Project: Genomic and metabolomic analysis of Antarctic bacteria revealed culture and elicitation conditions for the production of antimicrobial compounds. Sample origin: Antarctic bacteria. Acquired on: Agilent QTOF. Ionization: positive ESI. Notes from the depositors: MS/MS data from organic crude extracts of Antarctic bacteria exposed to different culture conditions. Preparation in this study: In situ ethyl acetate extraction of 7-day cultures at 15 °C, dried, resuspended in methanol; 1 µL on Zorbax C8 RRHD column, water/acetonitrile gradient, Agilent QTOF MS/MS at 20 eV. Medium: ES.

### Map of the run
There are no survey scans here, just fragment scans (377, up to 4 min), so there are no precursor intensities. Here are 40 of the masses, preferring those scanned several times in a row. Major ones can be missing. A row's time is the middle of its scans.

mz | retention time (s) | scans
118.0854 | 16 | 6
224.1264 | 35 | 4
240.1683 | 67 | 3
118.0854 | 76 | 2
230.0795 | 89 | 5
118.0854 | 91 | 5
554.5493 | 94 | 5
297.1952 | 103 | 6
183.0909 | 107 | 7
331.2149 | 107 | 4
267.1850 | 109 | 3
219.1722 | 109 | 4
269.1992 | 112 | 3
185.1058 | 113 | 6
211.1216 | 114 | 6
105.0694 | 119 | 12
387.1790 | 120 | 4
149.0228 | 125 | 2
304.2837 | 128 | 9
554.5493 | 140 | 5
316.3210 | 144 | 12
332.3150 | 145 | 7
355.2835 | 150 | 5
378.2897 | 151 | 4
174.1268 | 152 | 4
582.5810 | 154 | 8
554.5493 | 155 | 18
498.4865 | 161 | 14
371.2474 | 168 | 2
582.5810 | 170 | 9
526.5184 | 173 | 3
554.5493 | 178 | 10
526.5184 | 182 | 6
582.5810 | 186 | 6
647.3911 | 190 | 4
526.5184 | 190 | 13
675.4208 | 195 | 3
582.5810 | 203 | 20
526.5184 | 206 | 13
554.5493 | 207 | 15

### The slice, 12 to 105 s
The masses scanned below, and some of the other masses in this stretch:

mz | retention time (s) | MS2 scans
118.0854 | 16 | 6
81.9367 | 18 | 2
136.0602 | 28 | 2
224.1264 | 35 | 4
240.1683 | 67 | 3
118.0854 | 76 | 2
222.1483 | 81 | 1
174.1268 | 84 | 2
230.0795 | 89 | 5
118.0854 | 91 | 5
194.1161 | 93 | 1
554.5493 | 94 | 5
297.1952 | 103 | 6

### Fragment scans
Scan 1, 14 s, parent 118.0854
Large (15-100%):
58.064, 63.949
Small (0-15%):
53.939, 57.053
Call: Composition C5H12NO2+; not identified further. Confidence 0.98.
Assigned peaks: 58.064 C3H8N+

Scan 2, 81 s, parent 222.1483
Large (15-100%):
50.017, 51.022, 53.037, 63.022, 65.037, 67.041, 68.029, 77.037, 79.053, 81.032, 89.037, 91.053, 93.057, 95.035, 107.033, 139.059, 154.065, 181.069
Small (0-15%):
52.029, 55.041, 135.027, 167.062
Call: Composition C13H20NO2+; not identified further. Confidence 0.99.
Assigned peaks: 91.053 C7H7+ | 89.037 C7H5+ | 81.032 C5H5O+ | 79.053 C6H7+ | 77.037 C6H5+ | 65.037 C5H5+ | 63.022 C5H3+ | 53.037 C4H5+ | 51.022 C4H3+

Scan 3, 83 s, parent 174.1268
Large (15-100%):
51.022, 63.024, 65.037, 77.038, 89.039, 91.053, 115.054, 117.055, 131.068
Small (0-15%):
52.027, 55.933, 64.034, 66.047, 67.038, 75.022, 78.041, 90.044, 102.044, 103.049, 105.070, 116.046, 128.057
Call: Composition C12H16N+; not identified further. Confidence 1.00.
Assigned peaks: 115.054 C9H7+ | 105.070 C8H9+ | 91.053 C7H7+ | 89.039 C7H5+ | 77.038 C6H5+ | 65.037 C5H5+ | 63.024 C5H3+ | 51.022 C4H3+

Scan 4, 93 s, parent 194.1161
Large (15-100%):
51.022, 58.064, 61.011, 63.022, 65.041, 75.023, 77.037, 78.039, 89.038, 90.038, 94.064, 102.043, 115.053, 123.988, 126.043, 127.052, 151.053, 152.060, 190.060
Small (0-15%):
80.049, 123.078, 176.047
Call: Composition C11H16NO2+; not identified further. Confidence 0.97.
Candidates for C11H15NO2 [M+H]+, with the chance of each: 3,4-Methylenedioxy-N-methylamphetamine (MDMA), CNC(C)Cc1ccc2c(c1)OCO2 (0.10) | other (0.90)
Assigned peaks: 127.052 C10H7+ | 115.053 C9H7+ | 94.064 C6H8N+ | 89.038 C7H5+ | 80.049 C5H6N+ | 77.037 C6H5+ | 63.022 C5H3+ | 58.064 C3H8N+ | 51.022 C4H3+

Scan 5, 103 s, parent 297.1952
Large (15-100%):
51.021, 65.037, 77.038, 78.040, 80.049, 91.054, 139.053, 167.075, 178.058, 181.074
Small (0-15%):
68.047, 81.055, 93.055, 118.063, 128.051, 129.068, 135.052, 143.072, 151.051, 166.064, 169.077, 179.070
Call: Ion C19H25N2O+, likely [M+H]+ of C19H24N2O; structure open. Confidence 0.91.
Assigned peaks: 181.074 C12H9N2+ | 166.064 C12H8N+ | 139.053 C11H7+ | 129.068 C10H9+ | 91.054 C7H7+ | 80.049 C5H6N+ | 77.038 C6H5+ | 65.037 C5H5+

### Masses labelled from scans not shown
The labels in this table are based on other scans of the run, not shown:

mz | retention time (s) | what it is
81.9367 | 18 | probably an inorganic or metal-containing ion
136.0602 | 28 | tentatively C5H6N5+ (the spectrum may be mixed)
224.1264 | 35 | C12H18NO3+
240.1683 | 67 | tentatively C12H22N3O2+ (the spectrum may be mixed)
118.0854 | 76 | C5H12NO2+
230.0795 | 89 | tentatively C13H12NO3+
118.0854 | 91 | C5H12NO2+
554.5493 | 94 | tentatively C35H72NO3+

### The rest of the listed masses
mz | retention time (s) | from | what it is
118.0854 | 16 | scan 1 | C5H12NO2+
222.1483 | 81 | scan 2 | C13H20NO2+
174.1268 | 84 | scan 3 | C12H16N+
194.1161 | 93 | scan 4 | C11H16NO2+
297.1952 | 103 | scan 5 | probably C19H24N2O [M+H]+